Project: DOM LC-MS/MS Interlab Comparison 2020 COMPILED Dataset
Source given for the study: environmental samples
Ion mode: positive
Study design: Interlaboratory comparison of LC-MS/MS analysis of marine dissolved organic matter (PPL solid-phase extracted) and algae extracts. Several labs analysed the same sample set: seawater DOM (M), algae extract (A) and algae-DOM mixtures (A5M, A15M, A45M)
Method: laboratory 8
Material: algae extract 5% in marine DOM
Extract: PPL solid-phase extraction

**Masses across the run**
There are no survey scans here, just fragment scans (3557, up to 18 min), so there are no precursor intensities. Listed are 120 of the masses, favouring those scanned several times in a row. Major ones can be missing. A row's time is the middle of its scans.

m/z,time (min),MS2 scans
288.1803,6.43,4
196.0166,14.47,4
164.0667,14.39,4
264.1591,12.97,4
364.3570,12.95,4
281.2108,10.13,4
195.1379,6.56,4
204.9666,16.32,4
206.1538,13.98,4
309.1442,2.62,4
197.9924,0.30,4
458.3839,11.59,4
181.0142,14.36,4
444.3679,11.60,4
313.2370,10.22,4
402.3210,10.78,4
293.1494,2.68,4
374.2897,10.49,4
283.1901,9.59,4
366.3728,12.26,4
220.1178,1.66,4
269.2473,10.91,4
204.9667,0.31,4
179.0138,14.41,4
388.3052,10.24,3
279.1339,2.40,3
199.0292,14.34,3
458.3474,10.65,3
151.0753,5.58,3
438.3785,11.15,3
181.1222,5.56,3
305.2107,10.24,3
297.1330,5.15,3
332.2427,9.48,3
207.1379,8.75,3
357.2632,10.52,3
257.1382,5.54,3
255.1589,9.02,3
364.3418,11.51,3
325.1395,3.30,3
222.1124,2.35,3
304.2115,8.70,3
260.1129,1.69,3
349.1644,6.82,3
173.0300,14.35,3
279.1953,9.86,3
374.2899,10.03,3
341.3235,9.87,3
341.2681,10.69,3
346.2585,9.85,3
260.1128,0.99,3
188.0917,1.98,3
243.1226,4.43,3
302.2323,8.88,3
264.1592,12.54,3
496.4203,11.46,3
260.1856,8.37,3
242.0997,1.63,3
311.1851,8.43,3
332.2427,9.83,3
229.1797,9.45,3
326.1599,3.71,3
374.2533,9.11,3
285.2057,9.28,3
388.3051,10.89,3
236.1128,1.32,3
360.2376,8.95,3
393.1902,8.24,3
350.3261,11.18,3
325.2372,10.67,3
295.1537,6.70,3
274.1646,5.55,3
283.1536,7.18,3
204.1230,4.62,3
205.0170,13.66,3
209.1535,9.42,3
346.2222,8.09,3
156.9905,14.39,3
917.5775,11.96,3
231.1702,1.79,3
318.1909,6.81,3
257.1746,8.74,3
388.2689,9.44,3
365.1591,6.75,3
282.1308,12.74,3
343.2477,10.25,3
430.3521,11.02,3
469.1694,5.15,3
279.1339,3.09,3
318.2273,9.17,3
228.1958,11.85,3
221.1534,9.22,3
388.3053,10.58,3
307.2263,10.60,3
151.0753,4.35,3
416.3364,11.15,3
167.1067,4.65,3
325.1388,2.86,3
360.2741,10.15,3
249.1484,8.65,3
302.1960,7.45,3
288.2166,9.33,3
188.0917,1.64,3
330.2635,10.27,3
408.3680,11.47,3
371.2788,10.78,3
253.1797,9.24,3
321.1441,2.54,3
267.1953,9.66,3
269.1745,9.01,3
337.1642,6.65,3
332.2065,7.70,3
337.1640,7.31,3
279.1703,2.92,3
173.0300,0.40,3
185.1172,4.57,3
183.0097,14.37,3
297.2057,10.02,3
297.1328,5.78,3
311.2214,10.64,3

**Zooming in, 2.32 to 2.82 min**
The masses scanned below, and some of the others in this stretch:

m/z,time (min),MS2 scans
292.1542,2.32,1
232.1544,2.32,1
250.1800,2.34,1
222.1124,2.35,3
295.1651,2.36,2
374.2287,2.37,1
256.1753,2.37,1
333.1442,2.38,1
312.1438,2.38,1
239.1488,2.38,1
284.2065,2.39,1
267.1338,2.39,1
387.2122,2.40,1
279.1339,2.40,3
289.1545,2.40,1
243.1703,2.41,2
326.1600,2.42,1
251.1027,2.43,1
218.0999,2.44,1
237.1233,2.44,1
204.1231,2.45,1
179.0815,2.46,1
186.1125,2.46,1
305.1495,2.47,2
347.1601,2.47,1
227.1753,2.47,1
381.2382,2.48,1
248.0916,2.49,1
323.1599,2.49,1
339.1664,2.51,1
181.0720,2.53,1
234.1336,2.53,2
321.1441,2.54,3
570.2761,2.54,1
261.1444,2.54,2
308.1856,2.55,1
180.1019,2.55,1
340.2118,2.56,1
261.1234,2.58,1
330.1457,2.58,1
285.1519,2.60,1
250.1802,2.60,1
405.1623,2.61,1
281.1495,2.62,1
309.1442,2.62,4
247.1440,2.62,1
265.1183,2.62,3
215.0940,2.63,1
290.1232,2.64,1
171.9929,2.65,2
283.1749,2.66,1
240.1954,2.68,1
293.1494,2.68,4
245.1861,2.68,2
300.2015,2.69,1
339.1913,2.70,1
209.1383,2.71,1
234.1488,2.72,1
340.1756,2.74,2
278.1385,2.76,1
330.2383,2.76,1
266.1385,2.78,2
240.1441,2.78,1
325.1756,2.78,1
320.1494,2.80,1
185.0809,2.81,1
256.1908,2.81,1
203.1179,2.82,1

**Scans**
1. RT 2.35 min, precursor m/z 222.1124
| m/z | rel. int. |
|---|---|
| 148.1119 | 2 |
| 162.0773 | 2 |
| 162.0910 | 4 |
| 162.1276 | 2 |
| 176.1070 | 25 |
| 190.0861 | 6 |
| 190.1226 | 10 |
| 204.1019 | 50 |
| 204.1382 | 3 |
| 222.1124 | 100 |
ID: Ion formula C12H16NO3+; adduct and structure open.
Peaks:
- 222.1124 precursor
- 204.1019 C12H14NO2+ loss of H2O
- 190.0861 C11H12NO2+ loss of CH4O
- 176.1070 C11H14NO+ loss of CH2O2
- 162.0910 C10H12NO+ loss of C2H4O2
- 148.1119 C10H14N+ loss of C2H2O3

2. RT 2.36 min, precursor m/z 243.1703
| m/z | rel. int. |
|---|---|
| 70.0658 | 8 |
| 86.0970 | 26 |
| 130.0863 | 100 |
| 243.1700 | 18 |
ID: Likely formula C12H22N2O3 ([M+H]+, ion C12H23N2O3+). Class: Carboxylic acids and derivatives.
Peaks:
- 243.1700 precursor
- 130.0863 C6H12NO2+
- 86.0970 C5H12N+
- 70.0658 C4H8N+

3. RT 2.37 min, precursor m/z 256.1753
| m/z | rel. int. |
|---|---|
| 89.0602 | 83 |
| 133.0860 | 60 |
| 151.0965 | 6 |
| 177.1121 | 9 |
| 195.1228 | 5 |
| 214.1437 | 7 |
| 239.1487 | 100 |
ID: C10H22O6, seen as [M+NH4]+; assigned to pentaethylene glycol, OCCOCCOCCOCCOCCO. Class: Organooxygen compounds.
Candidates for C10H22O6 [M+NH4]+, with the chance of each:
- pentaethylene glycol, OCCOCCOCCOCCOCCO 0.91
- none of these 0.09
Peaks:
- 239.1487 C10H23O6+ loss of NH3
- 195.1228 C8H19O5+ loss of C2H7NO
- 177.1121 C8H17O4+
- 151.0965 C6H15O4+
- 133.0860 C6H13O3+
- 89.0602 C4H9O2+

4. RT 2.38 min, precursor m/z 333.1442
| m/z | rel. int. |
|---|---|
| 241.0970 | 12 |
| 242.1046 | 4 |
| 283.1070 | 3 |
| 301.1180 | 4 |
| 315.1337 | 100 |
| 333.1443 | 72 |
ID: Likely formula C17H20N2O5 ([M+H]+, ion C17H21N2O5+).
Peaks:
- 333.1443 precursor
- 315.1337 C17H19N2O4+ loss of H2O
- 241.0970 C14H13N2O2+ loss of C3H8O3

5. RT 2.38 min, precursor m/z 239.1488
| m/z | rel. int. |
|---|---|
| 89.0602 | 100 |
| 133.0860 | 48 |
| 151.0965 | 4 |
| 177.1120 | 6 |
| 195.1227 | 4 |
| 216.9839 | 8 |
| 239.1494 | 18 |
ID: Appears at about the same time as scan 3, and together they fit one molecule, C10H22O6, as [M+NH4]+ there and [M+H]+ here. The ion is then C10H23O6+.
Peaks:
- 239.1494 precursor
- 177.1120 C8H17O4+ loss of C2H6O2
- 133.0860 C6H13O3+
- 89.0602 C4H9O2+

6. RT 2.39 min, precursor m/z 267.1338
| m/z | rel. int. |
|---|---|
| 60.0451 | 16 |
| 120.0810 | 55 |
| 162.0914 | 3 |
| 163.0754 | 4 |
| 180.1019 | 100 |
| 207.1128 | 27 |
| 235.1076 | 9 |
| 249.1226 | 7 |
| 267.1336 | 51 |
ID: Likely formula C13H18N2O4 ([M+H]+, ion C13H19N2O4+).
Candidates for C13H18N2O4 [M+H]+, with the chance of each:
- COC(=O)C(Cc1ccccc1)NC(=O)C(N)CO (in silico) 0.19
- COC(=O)C(Cc1ccccc1)NC(=O)C(O)CN 0.04
- none of these 0.77
Peaks:
- 267.1336 precursor
- 235.1076 C12H15N2O3+ loss of CH4O
- 207.1128 C11H15N2O2+ loss of C2H4O2
- 180.1019 C10H14NO2+ loss of C3H5NO2
- 120.0810 C8H10N+
- 60.0451 C2H6NO+

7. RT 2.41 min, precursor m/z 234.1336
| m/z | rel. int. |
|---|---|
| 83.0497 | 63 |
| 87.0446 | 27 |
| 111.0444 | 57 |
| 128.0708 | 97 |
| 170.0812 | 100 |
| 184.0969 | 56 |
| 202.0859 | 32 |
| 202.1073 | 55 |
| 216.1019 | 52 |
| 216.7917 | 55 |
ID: Likely formula C10H19NO5 ([M+H]+, ion C10H20NO5+).
Peaks:
- 202.1073 C9H16NO4+ loss of CH4O
- 184.0969 C9H14NO3+
- 170.0812 C8H12NO3+
- 128.0708 C6H10NO2+
- 111.0444 C6H7O2+
- 87.0446 C4H7O2+
- 83.0497 C5H7O+

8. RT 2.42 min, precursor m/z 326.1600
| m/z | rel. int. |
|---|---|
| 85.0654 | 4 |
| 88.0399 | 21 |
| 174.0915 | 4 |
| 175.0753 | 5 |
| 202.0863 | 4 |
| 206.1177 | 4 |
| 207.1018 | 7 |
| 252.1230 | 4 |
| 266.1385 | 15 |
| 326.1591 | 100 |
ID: Likely formula C16H23NO6 ([M+H]+, ion C16H24NO6+). Class: Carboxylic acids and derivatives.
Peaks:
- 326.1591 precursor
- 266.1385 C14H20NO4+ loss of C2H4O2
- 252.1230 C13H18NO4+ loss of C3H6O2
- 207.1018 C12H15O3+
- 206.1177 C12H16NO2+
- 175.0753 C11H11O2+
- 174.0915 C11H12NO+
- 88.0399 C3H6NO2+
- 85.0654 C5H9O+

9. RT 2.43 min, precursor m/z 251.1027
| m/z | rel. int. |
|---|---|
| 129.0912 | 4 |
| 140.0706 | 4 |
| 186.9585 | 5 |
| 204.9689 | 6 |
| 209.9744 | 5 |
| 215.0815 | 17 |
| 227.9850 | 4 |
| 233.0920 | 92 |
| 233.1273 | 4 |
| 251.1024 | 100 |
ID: Ion formula C12H15N2O4+; adduct and structure open.
Peaks:
- 251.1024 precursor
- 233.0920 C12H13N2O3+ loss of H2O
- 215.0815 C12H11N2O2+ loss of 2 H2O
- 140.0706 C7H10NO2+

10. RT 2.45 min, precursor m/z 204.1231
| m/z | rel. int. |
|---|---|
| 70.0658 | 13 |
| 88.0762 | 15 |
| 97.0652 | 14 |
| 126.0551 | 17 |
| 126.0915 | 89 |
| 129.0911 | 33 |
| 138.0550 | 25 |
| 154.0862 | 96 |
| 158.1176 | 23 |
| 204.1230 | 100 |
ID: Ion formula C9H18NO4+; adduct and structure open.
Peaks:
- 204.1230 precursor
- 158.1176 C8H16NO2+ loss of CH2O2
- 154.0862 C8H12NO2+
- 138.0550 C7H8NO2+
- 129.0911 C7H13O2+ loss of C2H5NO2
- 126.0915 C7H12NO+ loss of C2H6O3
- 126.0551 C6H8NO2+
- 97.0652 C6H9O+
- 88.0762 C4H10NO+
- 70.0658 C4H8N+

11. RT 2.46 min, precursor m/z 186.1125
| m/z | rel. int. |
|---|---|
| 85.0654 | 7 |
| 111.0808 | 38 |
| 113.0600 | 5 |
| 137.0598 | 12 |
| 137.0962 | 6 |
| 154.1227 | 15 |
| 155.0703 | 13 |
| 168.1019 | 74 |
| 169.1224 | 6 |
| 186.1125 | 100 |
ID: Ion formula C9H16NO3+; adduct and structure open.
Peaks:
- 186.1125 precursor
- 168.1019 C9H14NO2+ loss of H2O
- 155.0703 C8H11O3+ loss of CH5N
- 137.0598 C8H9O2+
- 113.0600 C6H9O2+ loss of C3H7NO
- 111.0808 C7H11O+ loss of C2H5NO2
- 85.0654 C5H9O+

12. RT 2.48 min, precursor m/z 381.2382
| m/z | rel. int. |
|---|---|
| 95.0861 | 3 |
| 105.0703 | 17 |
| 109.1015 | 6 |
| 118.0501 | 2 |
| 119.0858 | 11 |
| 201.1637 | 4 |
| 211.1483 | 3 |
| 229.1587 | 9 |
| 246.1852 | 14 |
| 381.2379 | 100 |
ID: Ion formula probably C20H33N2O5+. Another ion of the same compound would help confirm this.
Peaks:
- 381.2379 precursor
- 246.1852 C16H24NO+
- 229.1587 C16H21O+
- 201.1637 C15H21+
- 119.0858 C9H11+
- 118.0501 C4H8NO3+
- 109.1015 C8H13+
- 105.0703 C8H9+
- 95.0861 C7H11+

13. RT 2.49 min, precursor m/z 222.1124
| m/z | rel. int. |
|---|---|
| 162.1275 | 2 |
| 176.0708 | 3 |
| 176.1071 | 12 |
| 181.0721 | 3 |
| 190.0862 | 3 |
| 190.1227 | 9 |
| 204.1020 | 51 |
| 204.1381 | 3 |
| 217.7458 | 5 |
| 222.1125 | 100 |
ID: Likely formula C12H15NO3 ([M+H]+, ion C12H16NO3+).
Peaks:
- 222.1125 precursor
- 204.1020 C12H14NO2+ loss of H2O
- 190.0862 C11H12NO2+ loss of CH4O
- 176.1071 C11H14NO+ loss of CH2O2
- 176.0708 C10H10NO2+ loss of C2H6O

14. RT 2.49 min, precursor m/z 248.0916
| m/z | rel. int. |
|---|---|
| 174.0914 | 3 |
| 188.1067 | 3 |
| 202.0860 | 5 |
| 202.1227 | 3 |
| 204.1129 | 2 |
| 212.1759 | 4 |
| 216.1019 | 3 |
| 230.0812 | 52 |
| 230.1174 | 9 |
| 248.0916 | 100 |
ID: Ion formula C13H14NO4+; adduct and structure open.
Peaks:
- 248.0916 precursor
- 230.0812 C13H12NO3+ loss of H2O
- 202.0860 C12H12NO2+ loss of CH2O2
- 174.0914 C11H12NO+ loss of C2H2O3

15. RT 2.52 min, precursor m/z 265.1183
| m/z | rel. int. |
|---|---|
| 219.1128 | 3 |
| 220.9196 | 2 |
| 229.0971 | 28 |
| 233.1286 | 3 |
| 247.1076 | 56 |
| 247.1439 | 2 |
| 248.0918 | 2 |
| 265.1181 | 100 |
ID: Likely formula C13H16N2O4 ([M+H]+, ion C13H17N2O4+).
Peaks:
- 265.1181 precursor
- 247.1076 C13H15N2O3+ loss of H2O
- 229.0971 C13H13N2O2+ loss of 2 H2O
- 219.1128 C12H15N2O2+ loss of CH2O2

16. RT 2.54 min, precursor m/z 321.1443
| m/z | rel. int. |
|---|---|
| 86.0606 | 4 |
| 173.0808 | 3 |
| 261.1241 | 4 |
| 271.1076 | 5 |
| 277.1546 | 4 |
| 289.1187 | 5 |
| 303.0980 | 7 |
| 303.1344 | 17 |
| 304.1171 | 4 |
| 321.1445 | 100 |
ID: Ion formula C16H21N2O5+; adduct and structure open.
Peaks:
- 321.1445 precursor
- 303.1344 C16H19N2O4+ loss of H2O
- 289.1187 C15H17N2O4+ loss of CH4O
- 277.1546 C15H21N2O3+ loss of CO2
- 271.1076 C15H15N2O3+
- 261.1241 C14H17N2O3+ loss of C2H4O2
- 173.0808 C8H13O4+
- 86.0606 C4H8NO+

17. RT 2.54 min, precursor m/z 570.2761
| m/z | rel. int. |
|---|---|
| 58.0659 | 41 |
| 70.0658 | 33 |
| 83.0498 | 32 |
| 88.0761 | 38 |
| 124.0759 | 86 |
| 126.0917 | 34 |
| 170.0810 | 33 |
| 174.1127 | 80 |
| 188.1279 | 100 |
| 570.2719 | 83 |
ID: By mass alone: 174.1127 C8H16NO3+, 126.0917 C7H12NO+, 124.0759 C7H10NO+, 88.0761 C4H10NO+, 83.0498 C5H7O+, 70.0658 C4H8N+. Tentative formulas, best first: C24H44NO14+ 0.42.

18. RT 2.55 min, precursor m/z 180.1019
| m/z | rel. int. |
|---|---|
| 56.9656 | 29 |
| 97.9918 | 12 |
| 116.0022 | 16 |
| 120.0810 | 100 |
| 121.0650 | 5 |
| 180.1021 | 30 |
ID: Likely formula C10H13NO2 ([M+H]+, ion C10H14NO2+).
Peaks:
- 180.1021 precursor
- 121.0650 C8H9O+ loss of C2H5NO
- 120.0810 C8H10N+ loss of C2H4O2

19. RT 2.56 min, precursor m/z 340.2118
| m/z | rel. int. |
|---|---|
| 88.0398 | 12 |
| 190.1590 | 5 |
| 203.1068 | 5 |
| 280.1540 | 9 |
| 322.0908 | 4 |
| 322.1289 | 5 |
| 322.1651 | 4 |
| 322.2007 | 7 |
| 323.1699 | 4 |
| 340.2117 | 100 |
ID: Ion formula C18H30NO5+; adduct and structure open.

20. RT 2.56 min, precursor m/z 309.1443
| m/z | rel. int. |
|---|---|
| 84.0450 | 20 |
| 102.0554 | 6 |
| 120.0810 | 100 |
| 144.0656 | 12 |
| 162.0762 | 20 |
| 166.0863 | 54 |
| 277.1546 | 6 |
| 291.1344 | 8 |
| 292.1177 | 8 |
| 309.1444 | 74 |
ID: Likely formula C15H20N2O5 ([M+H]+, ion C15H21N2O5+). Class: Carboxylic acids and derivatives.
Candidates for C15H20N2O5 [M+H]+, with the chance of each:
- COC(=O)C(N)CCC(=O)NC(Cc1ccccc1)C(=O)O (in silico) 0.16
- none of these 0.84
Peaks:
- 309.1444 precursor
- 292.1177 C15H18NO5+ loss of NH3
- 291.1344 C15H19N2O4+ loss of H2O
- 166.0863 C9H12NO2+
- 162.0762 C6H12NO4+
- 144.0656 C6H10NO3+
- 120.0810 C8H10N+
- 102.0554 C4H8NO2+
- 84.0450 C4H6NO+

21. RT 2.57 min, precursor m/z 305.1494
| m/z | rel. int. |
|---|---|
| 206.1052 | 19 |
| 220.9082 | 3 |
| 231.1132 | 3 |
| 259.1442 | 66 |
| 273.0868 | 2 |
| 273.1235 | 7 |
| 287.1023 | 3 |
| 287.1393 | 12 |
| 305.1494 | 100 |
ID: Ion formula C16H21N2O4+; adduct and structure open.
Candidates for C16H20N2O4 [M+H]+, with the chance of each:
- COC1=CC(=O)NC1=Cc1ccc(CCCCCC(=O)O)[nH]1 0.08
- CCC1C(=O)NC(C=C2NC(=O)C(CCC(=O)O)=C2C)=C1C 0.04
- none of these 0.88
Peaks:
- 305.1494 precursor
- 287.1393 C16H19N2O3+ loss of H2O
- 273.1235 C15H17N2O3+ loss of CH4O
- 259.1442 C15H19N2O2+ loss of CH2O2
- 206.1052 C11H14N2O2+•

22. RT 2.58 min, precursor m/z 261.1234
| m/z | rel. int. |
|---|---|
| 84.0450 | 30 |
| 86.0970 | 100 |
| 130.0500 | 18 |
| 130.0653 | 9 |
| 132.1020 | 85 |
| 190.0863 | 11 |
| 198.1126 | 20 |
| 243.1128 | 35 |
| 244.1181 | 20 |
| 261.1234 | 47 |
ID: Ion formula C14H17N2O3+; adduct and structure open. Class: Carboxylic acids and derivatives.
Peaks:
- 261.1234 precursor
- 243.1128 C14H15N2O2+ loss of H2O
- 190.0863 C11H12NO2+ loss of C3H5NO
- 130.0653 C9H8N+
- 130.0500 C5H8NO3+
- 86.0970 C5H12N+
- 84.0450 C4H6NO+

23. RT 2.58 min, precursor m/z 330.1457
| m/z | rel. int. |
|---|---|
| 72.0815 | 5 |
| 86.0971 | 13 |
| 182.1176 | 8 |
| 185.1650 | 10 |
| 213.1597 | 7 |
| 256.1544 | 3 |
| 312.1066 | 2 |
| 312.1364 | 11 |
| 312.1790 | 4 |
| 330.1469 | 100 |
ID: Precursor loses H2O to 312.1364. By mass alone: 86.0971 C5H12N+, 72.0815 C4H10N+.

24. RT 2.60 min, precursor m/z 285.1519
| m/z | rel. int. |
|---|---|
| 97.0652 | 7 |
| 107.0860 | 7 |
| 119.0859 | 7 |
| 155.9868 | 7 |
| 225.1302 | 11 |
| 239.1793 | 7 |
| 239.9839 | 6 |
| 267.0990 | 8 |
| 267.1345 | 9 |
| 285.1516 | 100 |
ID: Ion formula probably C15H25O3S+. This scan alone may not settle the call.

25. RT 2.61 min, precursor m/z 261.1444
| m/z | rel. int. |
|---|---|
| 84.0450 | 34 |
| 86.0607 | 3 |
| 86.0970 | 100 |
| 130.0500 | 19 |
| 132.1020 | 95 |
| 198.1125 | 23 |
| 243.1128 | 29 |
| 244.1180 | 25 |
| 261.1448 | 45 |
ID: gamma-Glutamylleucine, C11H20N2O5, [M+H]+, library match (level 2). SMILES CC(C)CC(NC(=O)CCC(N)C(=O)O)C(=O)O Stereochemistry is not determined.
Peaks:
- 261.1448 precursor
- 244.1180 C11H18NO5+ loss of NH3
- 198.1125 C10H16NO3+ loss of CH5NO2
- 132.1020 C6H14NO2+
- 130.0500 C5H8NO3+
- 86.0970 C5H12N+
- 86.0607 C4H8NO+
- 84.0450 C4H6NO+

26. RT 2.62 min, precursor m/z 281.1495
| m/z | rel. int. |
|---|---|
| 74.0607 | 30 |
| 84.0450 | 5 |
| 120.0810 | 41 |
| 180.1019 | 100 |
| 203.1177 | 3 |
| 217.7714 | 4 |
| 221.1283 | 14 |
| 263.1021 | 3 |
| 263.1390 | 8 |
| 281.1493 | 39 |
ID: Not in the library, but it fragments like H-Thr-Phe-OH (CC(O)C(N)C(=O)NC(Cc1ccccc1)C(=O)O) offset by +14.0157 = +CH2. Likely C14H20N2O4, observed as [M+H]+. The scaffold is a hypothesis.
Peaks:
- 281.1493 precursor
- 263.1390 C14H19N2O3+ loss of H2O
- 221.1283 C12H17N2O2+ loss of C2H4O2
- 203.1177 C12H15N2O+ loss of C2H6O3
- 180.1019 C10H14NO2+
- 120.0810 C8H10N+
- 84.0450 C4H6NO+
- 74.0607 C3H8NO+

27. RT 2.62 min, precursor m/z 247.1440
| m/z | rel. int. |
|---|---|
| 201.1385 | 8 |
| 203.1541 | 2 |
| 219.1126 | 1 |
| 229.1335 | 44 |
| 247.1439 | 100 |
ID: Ion formula C14H19N2O2+; adduct and structure open.
Peaks:
- 247.1439 precursor
- 229.1335 C14H17N2O+ loss of H2O
- 203.1541 C13H19N2+ loss of CO2
- 201.1385 C13H17N2+ loss of CH2O2

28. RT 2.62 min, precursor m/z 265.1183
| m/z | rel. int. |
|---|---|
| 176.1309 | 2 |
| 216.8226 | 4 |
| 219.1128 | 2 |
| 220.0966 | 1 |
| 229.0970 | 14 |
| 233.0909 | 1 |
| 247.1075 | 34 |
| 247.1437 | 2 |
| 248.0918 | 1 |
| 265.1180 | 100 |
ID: Ion formula C13H17N2O4+; adduct and structure open.
Peaks:
- 265.1180 precursor
- 248.0918 C13H14NO4+ loss of NH3
- 247.1075 C13H15N2O3+ loss of H2O
- 229.0970 C13H13N2O2+ loss of 2 H2O
- 219.1128 C12H15N2O2+ loss of CH2O2

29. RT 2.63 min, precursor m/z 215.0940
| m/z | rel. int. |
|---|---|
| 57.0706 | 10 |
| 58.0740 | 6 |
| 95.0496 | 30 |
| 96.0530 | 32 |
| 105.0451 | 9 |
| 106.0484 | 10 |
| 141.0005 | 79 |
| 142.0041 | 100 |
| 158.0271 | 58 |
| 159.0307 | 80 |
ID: By mass alone: 105.0451 C6H5N2+, 95.0496 C6H7O+.

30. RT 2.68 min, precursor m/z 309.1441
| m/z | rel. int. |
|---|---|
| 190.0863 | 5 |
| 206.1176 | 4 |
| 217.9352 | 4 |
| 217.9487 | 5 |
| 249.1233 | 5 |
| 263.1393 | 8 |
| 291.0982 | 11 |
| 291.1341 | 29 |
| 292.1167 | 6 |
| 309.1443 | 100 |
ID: Ion formula C15H21N2O5+; adduct and structure open.
Peaks:
- 309.1443 precursor
- 291.1341 C15H19N2O4+ loss of H2O
- 263.1393 C14H19N2O3+ loss of CH2O2
- 249.1233 C13H17N2O3+ loss of C2H4O2
- 206.1176 C12H16NO2+
- 190.0863 C11H12NO2+

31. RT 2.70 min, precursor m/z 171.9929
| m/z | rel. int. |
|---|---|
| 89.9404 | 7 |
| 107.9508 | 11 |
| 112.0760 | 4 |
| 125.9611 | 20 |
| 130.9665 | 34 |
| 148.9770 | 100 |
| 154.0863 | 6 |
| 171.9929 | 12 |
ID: Reads as inorganic or metal-containing ion.

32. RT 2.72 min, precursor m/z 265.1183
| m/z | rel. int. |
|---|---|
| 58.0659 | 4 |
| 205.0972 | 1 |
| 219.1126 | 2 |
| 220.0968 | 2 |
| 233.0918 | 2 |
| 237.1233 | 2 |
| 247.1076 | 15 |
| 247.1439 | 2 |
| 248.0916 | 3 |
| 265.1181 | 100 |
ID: Ion formula C13H17N2O4+; adduct and structure open.
Peaks:
- 265.1181 precursor
- 248.0916 C13H14NO4+ loss of NH3
- 247.1076 C13H15N2O3+ loss of H2O
- 237.1233 C12H17N2O3+ loss of CO
- 233.0918 C12H13N2O3+ loss of CH4O
- 220.0968 C12H14NO3+ loss of CH3NO
- 219.1126 C12H15N2O2+ loss of CH2O2
- 205.0972 C11H13N2O2+ loss of C2H4O2
- 58.0659 C3H8N+

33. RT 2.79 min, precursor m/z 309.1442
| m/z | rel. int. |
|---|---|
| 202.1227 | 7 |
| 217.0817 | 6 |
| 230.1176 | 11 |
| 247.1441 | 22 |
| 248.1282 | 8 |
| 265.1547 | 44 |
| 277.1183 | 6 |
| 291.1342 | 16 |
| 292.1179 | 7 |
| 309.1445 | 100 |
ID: Ion formula C15H21N2O5+; adduct and structure open.
Peaks:
- 309.1445 precursor
- 292.1179 C15H18NO5+ loss of NH3
- 291.1342 C15H19N2O4+ loss of H2O
- 277.1183 C14H17N2O4+ loss of CH4O
- 265.1547 C14H21N2O3+ loss of CO2
- 248.1282 C14H18NO3+ loss of CH3NO2
- 247.1441 C14H19N2O2+ loss of CH2O3
- 230.1176 C14H16NO2+ loss of CH5NO3
- 217.0817 C8H13N2O5+ loss of C7H8
- 202.1227 C13H16NO+

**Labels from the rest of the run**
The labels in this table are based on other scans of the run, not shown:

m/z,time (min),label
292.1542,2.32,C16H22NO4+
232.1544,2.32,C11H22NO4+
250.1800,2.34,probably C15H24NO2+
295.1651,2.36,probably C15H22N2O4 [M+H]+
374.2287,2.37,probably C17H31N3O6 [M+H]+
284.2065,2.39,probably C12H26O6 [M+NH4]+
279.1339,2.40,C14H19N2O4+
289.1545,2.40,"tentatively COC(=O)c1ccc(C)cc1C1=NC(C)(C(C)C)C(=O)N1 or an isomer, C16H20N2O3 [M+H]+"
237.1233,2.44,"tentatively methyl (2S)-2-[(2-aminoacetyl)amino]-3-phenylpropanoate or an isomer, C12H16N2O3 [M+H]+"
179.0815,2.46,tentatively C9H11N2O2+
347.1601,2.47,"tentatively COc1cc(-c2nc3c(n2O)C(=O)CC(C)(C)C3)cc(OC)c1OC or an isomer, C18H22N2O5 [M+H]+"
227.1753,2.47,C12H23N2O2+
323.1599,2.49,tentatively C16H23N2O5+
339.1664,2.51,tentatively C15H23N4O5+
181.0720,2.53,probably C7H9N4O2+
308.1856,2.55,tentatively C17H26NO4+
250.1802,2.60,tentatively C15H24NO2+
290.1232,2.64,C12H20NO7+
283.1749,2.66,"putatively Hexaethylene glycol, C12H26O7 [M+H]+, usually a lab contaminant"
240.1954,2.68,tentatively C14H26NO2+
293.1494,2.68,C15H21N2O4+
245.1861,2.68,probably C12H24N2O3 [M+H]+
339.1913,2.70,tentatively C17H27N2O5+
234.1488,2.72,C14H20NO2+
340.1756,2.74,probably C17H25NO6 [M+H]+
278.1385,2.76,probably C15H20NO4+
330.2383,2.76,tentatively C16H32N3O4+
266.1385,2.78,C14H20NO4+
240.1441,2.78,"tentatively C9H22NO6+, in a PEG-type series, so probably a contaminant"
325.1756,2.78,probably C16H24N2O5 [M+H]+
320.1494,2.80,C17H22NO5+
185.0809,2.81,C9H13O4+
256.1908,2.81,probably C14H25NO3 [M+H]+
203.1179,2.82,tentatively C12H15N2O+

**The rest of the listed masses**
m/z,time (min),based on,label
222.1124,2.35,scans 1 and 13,probably C12H15NO3 [M+H]+
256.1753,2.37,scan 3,"pentaethylene glycol, C10H22O6 [M+NH4]+, usually a lab contaminant"
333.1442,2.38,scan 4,probably C17H20N2O5 [M+H]+
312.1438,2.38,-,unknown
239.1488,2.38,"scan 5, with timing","probably [M+H]+ of the molecule that gives 256.1753 (pentaethylene glycol), usually a lab contaminant"
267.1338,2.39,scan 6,probably C13H18N2O4 [M+H]+
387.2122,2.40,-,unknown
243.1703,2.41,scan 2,probably C12H22N2O3 [M+H]+
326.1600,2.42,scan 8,probably C16H23NO6 [M+H]+
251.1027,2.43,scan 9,C12H15N2O4+
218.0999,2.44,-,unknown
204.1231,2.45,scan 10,C9H18NO4+
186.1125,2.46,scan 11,C9H16NO3+
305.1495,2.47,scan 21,C16H21N2O4+
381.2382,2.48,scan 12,tentatively C20H33N2O5+
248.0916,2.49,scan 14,C13H14NO4+
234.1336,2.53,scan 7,probably C10H19NO5 [M+H]+
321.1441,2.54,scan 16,C16H21N2O5+
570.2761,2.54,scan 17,unknown
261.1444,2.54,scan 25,"putatively gamma-Glutamylleucine or an isomer, C11H20N2O5 [M+H]+"
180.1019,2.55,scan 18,probably C10H13NO2 [M+H]+
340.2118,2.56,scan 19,probably C18H30NO5+
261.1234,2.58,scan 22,C14H17N2O3+
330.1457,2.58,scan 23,unknown
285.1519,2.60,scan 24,tentatively C15H25O3S+
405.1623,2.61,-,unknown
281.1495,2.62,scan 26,probably C14H20N2O4 [M+H]+
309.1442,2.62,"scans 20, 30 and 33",probably C15H20N2O5 [M+H]+
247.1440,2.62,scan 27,C14H19N2O2+
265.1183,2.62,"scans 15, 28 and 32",probably C13H16N2O4 [M+H]+
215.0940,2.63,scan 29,unknown
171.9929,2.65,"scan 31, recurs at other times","probably an inorganic or metal-containing ion (perhaps background, or a peak's tail)"
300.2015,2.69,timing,"probably [M+NH4]+ of the molecule that gives 283.1749 (putatively Hexaethylene glycol), usually a lab contaminant"
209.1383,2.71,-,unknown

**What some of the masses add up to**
- At 2.37 min, 2 masses probably come from one molecule, pentaethylene glycol (C10H22O6), usually a lab contaminant: 256.1753 [M+NH4]+ and 239.1488 [M+H]+.
- At 2.66 min, 2 masses probably come from one molecule, putatively Hexaethylene glycol (C12H26O7), usually a lab contaminant: 283.1749 [M+H]+ and 300.2015 [M+NH4]+.